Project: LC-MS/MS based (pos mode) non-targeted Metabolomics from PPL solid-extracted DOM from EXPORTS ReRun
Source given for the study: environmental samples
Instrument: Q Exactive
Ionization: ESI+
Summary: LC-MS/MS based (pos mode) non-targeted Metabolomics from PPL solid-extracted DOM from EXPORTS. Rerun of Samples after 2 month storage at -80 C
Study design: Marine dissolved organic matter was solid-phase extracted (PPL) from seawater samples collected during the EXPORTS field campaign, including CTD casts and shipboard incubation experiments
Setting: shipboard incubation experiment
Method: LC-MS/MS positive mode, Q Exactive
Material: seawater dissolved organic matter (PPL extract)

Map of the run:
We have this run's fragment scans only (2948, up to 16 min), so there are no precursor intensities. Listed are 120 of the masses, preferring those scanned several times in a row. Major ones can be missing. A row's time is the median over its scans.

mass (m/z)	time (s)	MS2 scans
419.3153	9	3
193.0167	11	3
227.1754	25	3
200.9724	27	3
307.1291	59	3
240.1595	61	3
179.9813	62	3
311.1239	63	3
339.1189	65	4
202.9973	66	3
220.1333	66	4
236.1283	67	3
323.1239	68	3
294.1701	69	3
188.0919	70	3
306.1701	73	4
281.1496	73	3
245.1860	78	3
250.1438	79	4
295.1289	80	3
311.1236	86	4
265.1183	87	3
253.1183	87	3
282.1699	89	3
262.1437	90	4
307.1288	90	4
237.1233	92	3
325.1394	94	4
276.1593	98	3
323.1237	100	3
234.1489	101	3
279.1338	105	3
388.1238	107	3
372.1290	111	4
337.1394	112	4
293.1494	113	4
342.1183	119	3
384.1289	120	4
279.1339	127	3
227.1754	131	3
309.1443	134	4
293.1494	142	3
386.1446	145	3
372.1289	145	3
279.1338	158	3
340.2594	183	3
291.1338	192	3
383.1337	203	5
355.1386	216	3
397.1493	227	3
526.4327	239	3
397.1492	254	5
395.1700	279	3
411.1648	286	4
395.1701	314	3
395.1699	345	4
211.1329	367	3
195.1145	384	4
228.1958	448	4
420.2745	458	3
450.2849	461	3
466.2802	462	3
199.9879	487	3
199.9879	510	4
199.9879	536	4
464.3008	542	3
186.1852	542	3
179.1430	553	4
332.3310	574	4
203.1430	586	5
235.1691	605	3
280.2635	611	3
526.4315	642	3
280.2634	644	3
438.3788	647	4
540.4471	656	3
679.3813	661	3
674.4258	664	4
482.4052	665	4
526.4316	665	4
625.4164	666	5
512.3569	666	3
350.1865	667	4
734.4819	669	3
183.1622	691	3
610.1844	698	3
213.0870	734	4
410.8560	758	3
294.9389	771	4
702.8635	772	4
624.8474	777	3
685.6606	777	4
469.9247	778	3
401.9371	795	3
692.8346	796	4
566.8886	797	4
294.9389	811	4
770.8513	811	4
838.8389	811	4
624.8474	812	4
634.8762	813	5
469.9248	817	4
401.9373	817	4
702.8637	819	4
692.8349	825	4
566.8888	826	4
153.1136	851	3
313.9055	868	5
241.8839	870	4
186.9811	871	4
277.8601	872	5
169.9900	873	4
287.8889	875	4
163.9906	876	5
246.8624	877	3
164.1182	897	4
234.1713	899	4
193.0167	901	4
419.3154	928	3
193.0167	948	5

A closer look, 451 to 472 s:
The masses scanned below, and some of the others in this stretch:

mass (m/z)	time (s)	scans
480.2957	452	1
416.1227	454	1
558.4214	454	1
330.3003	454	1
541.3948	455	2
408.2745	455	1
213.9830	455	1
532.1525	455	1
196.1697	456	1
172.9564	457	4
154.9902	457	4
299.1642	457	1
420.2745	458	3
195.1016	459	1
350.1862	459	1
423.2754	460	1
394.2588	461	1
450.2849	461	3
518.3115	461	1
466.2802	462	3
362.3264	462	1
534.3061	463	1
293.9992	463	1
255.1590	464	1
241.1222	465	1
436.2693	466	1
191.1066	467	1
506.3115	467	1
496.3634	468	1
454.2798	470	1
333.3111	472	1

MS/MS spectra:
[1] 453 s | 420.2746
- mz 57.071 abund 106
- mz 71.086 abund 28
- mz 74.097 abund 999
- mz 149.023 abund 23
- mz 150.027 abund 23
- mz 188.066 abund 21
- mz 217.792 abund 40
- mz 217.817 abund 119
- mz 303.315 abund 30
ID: Candidate ion formulas, none certain: C24H38NO5+ 0.66. If C24H38NO5+: peaks explained: 74.097 C4H12N+, 57.071 C4H9+. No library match.

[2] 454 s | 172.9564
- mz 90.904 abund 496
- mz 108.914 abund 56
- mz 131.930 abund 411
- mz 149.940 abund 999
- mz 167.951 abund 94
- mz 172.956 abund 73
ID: Likely inorganic or metal-containing ion.

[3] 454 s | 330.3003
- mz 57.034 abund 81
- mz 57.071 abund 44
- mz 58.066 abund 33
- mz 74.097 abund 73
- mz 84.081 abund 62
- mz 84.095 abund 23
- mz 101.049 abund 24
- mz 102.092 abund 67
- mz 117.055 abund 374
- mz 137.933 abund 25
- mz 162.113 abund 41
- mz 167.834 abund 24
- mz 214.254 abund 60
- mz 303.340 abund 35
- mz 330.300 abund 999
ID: C19H40NO3+; most likely C19H40NO3 as [M]+. No structure assigned.
Peaks:
- m/z 57.034 C3H5O+
- m/z 57.071 C4H9+
- m/z 58.066 C3H8N+
- m/z 74.097 C4H12N+
- m/z 84.081 C5H10N+
- m/z 102.092 C5H12NO+
- m/z 117.055 C5H9O3+
- m/z 162.113 C7H16NO3+
- m/z 214.254 C14H32N+
- m/z 330.300 C19H40NO3+ (precursor)
Possible structures for C19H40NO3 [M]+ (probability):
- CCCCCCCCCCCC[N+](C)(C)CC(O)COC(C)=O (in silico) 16%
- CCCCCCCCCCCC[N+](C)(C)CC(CO)OC(C)=O (in silico) 8%
- none of these 76%

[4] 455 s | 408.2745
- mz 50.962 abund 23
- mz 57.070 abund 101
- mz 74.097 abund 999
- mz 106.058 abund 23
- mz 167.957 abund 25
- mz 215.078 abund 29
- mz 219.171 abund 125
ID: Ion formula C23H38NO5+; adduct and structure open. A better scan would help confirm this.
Peaks:
- m/z 57.070 C4H9+
- m/z 74.097 C4H12N+
Possible structures for C23H34O5 [M+NH4]+ (probability):
- Mevastatin, CCC(C)C(=O)OC1CCC=C2C=CC(C)C(CCC3CC(O)CC(=O)O3)C21 25%
- none of these 75%

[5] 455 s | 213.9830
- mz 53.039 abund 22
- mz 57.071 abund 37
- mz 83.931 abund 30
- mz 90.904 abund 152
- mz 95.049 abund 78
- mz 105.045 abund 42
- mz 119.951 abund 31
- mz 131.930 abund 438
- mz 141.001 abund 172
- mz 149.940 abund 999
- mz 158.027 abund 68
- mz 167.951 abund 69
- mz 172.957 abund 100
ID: Likely inorganic or metal-containing ion. A better scan would help confirm this.

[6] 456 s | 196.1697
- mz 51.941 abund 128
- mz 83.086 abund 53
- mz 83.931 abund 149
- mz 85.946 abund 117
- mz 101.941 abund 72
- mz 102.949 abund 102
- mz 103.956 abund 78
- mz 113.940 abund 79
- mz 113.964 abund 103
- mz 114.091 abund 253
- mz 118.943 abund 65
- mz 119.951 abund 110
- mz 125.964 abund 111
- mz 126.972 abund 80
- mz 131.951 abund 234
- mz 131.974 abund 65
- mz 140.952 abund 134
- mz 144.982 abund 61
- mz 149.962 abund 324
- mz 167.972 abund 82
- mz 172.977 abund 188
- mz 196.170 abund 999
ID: C12H22NO+; most likely C12H21NO as [M+H]+. No structure assigned. Much of the strong signal is not assigned to this ion.

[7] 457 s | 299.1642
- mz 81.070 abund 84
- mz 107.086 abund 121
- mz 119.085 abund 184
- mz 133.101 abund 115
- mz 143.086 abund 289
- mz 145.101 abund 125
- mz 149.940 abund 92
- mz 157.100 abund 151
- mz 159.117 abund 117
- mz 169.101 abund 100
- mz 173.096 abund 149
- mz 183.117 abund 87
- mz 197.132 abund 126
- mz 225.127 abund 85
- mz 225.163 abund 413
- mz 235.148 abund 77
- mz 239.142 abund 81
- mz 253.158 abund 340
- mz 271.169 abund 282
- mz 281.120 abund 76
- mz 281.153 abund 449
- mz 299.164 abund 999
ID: Ion formula C19H23O3+; adduct and structure open.

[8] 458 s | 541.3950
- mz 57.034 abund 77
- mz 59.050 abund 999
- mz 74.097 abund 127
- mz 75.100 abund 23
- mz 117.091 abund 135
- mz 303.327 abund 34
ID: Likely PPG (9), CC(O)COC(C)COC(C)COC(C)COC(C)COC(C)COC(C)COC(C)COC(C)CO (C27H56O10, [M+H]+). Class: Organooxygen compounds.
Peaks:
- m/z 57.034 C3H5O+
- m/z 59.050 C3H7O+
- m/z 117.091 C6H13O2+
Possible structures for C27H56O10 [M+H]+ (probability):
- PPG (9), CC(O)COC(C)COC(C)COC(C)COC(C)COC(C)COC(C)COC(C)COC(C)CO 72%
- none of these 28%

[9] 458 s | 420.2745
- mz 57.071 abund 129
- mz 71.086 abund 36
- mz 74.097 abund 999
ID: Candidate ion formulas, none certain: C24H38NO5+ 0.71. If C24H38NO5+: fragments: 74.097 C4H12N+, 57.071 C4H9+. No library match.

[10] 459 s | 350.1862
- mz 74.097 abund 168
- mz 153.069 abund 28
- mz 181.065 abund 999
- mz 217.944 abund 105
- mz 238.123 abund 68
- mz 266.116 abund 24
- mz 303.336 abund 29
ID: Tentative composition C21H24N3O2+.
Peaks:
- m/z 74.097 C4H12N+
- m/z 181.065 C13H9O+
- m/z 238.123 C16H16NO+

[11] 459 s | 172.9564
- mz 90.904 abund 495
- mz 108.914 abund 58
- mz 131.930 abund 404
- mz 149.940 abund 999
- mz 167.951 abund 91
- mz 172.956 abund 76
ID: Likely inorganic or metal-containing ion.

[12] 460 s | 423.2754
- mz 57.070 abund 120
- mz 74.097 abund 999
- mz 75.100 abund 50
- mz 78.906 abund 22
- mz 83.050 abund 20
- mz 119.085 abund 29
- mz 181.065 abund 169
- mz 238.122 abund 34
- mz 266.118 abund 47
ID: Candidate ion formulas, none certain: C25H35N4O2+ 0.84. The first would be C25H34N4O2 as [M+H]+. If C25H35N4O2+: assigned product ions: 266.118 C17H16NO2+, 181.065 C13H9O+, 74.097 C4H12N+, 57.070 C4H9+. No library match.

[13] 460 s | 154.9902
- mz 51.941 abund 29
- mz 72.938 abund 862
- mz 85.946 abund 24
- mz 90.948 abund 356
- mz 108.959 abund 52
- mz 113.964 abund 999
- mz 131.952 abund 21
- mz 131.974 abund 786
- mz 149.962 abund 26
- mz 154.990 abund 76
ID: Likely inorganic or metal-containing ion.

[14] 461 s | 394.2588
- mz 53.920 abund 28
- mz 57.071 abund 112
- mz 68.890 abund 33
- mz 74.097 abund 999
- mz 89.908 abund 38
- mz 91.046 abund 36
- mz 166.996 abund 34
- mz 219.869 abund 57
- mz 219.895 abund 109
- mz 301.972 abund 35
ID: Ion formula C22H36NO5+; adduct and structure open. A better scan would help confirm this.
Peaks:
- m/z 57.071 C4H9+
- m/z 74.097 C4H12N+

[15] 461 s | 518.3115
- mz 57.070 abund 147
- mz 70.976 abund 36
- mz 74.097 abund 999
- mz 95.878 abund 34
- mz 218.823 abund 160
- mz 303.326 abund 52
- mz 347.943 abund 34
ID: Fragments with one fitting formula: 74.097 C4H12N+, 57.070 C4H9+. Candidate ion formulas, none certain: C29H44NO7+ 0.42. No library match.

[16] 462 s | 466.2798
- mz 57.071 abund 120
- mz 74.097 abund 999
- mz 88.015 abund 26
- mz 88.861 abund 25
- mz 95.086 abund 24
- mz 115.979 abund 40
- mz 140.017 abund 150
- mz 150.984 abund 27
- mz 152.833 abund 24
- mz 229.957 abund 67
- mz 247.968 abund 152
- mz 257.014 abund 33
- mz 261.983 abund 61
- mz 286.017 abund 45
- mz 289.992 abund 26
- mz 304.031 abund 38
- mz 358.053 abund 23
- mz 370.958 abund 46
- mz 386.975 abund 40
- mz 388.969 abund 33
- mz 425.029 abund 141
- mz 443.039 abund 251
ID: Tentative composition C25H40NO7+. This ion alone may not settle the call.
Peaks:
- m/z 57.071 C4H9+
- m/z 74.097 C4H12N+

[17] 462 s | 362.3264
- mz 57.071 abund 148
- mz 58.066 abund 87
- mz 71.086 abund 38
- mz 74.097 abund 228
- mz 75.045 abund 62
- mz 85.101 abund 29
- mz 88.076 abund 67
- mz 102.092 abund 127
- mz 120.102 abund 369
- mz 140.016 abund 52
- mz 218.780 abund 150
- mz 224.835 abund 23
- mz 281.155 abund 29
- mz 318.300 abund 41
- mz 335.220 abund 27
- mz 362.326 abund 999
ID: C20H44NO4+; most likely C20H44NO4 as [M]+. No structure assigned. Class: Organonitrogen compounds.
Peaks:
- m/z 57.071 C4H9+
- m/z 58.066 C3H8N+
- m/z 71.086 C5H11+
- m/z 74.097 C4H12N+
- m/z 75.045 C3H7O2+
- m/z 85.101 C6H13+
- m/z 88.076 C4H10NO+
- m/z 102.092 C5H12NO+
- m/z 120.102 C5H14NO2+
- m/z 362.326 C20H44NO4+ (precursor)
Possible structures for C20H44NO4 [M]+ (probability):
- CCCCCCCCCCCCOCC(O)C[N+](C)(CCO)CCO 38%
- none of these 62%

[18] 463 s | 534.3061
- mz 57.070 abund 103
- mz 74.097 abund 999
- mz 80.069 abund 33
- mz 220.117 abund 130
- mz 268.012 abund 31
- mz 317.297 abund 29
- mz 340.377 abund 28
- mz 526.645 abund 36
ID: Fragments with one fitting formula: 74.097 C4H12N+, 57.070 C4H9+. No confident formula. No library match.

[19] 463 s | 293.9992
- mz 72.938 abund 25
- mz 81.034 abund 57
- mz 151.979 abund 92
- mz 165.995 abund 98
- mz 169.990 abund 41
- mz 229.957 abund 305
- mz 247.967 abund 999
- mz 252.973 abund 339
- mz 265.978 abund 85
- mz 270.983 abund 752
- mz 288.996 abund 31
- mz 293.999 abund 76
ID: Likely inorganic or metal-containing ion.

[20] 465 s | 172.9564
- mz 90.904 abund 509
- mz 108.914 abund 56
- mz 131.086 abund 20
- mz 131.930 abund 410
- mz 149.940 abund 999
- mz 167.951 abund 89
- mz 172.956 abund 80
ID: Likely inorganic or metal-containing ion.

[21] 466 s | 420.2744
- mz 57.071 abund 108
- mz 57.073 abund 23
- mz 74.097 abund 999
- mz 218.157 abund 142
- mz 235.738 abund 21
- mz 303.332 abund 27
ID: Tentative composition C24H38NO5+. This ion alone may not settle the call.
Peaks:
- m/z 57.071 C4H9+
- m/z 74.097 C4H12N+

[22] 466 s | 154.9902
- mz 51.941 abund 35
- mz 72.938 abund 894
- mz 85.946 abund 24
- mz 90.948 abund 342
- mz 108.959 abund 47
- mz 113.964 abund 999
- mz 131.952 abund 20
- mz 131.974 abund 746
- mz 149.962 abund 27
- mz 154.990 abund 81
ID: Likely inorganic or metal-containing ion.

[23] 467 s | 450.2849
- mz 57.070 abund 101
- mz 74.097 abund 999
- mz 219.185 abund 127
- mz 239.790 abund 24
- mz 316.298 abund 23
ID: Candidate ion formulas, none certain: C25H40NO6+ 0.62. If C25H40NO6+: fragments: 74.097 C4H12N+, 57.070 C4H9+. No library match.

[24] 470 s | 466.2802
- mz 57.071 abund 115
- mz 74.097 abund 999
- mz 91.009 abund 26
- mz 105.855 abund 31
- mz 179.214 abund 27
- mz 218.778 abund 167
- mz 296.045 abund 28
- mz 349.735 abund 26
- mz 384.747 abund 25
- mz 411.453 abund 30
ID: Fragments with one fitting formula: 74.097 C4H12N+. Candidate ion formulas, none certain: C25H40NO7+ 0.10. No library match.

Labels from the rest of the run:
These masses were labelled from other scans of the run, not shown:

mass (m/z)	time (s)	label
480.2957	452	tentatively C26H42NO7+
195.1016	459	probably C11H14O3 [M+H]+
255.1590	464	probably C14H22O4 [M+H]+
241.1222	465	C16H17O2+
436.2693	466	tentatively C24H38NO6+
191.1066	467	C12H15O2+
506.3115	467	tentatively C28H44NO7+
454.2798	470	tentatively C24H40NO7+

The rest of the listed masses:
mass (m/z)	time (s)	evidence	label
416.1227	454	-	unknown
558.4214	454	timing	probably [M+NH4]+ of the molecule that gives 541.3948 (likely PPG (9)), usually a lab contaminant
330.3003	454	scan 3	probably C19H40NO3 [M]+
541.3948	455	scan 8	likely PPG (9), C27H56O10 [M+H]+, usually a lab contaminant
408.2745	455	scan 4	probably C23H38NO5+
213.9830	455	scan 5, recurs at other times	probably an inorganic or metal-containing ion (perhaps background, or a peak's tail)
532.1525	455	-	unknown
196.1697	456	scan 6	probably C12H21NO [M+H]+ (the spectrum may be mixed)
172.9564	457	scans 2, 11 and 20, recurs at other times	probably an inorganic or metal-containing ion (perhaps background, or a peak's tail)
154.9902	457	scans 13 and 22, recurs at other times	probably an inorganic or metal-containing ion (perhaps background, or a peak's tail)
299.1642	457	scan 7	probably C19H23O3+
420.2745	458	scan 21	tentatively C24H38NO5+
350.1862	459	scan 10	tentatively C21H24N3O2+
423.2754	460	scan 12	unknown
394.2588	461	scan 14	probably C22H36NO5+
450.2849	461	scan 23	unknown
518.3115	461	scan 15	unknown
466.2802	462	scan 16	tentatively C25H40NO7+
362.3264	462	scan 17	probably C20H44NO4 [M]+
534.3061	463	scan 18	unknown
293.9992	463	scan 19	probably an inorganic or metal-containing ion
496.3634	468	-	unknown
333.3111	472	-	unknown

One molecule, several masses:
- At 455 s, 2 masses probably come from one molecule, likely PPG (9) (C27H56O10), usually a lab contaminant: 541.3948 [M+H]+ and 558.4214 [M+NH4]+.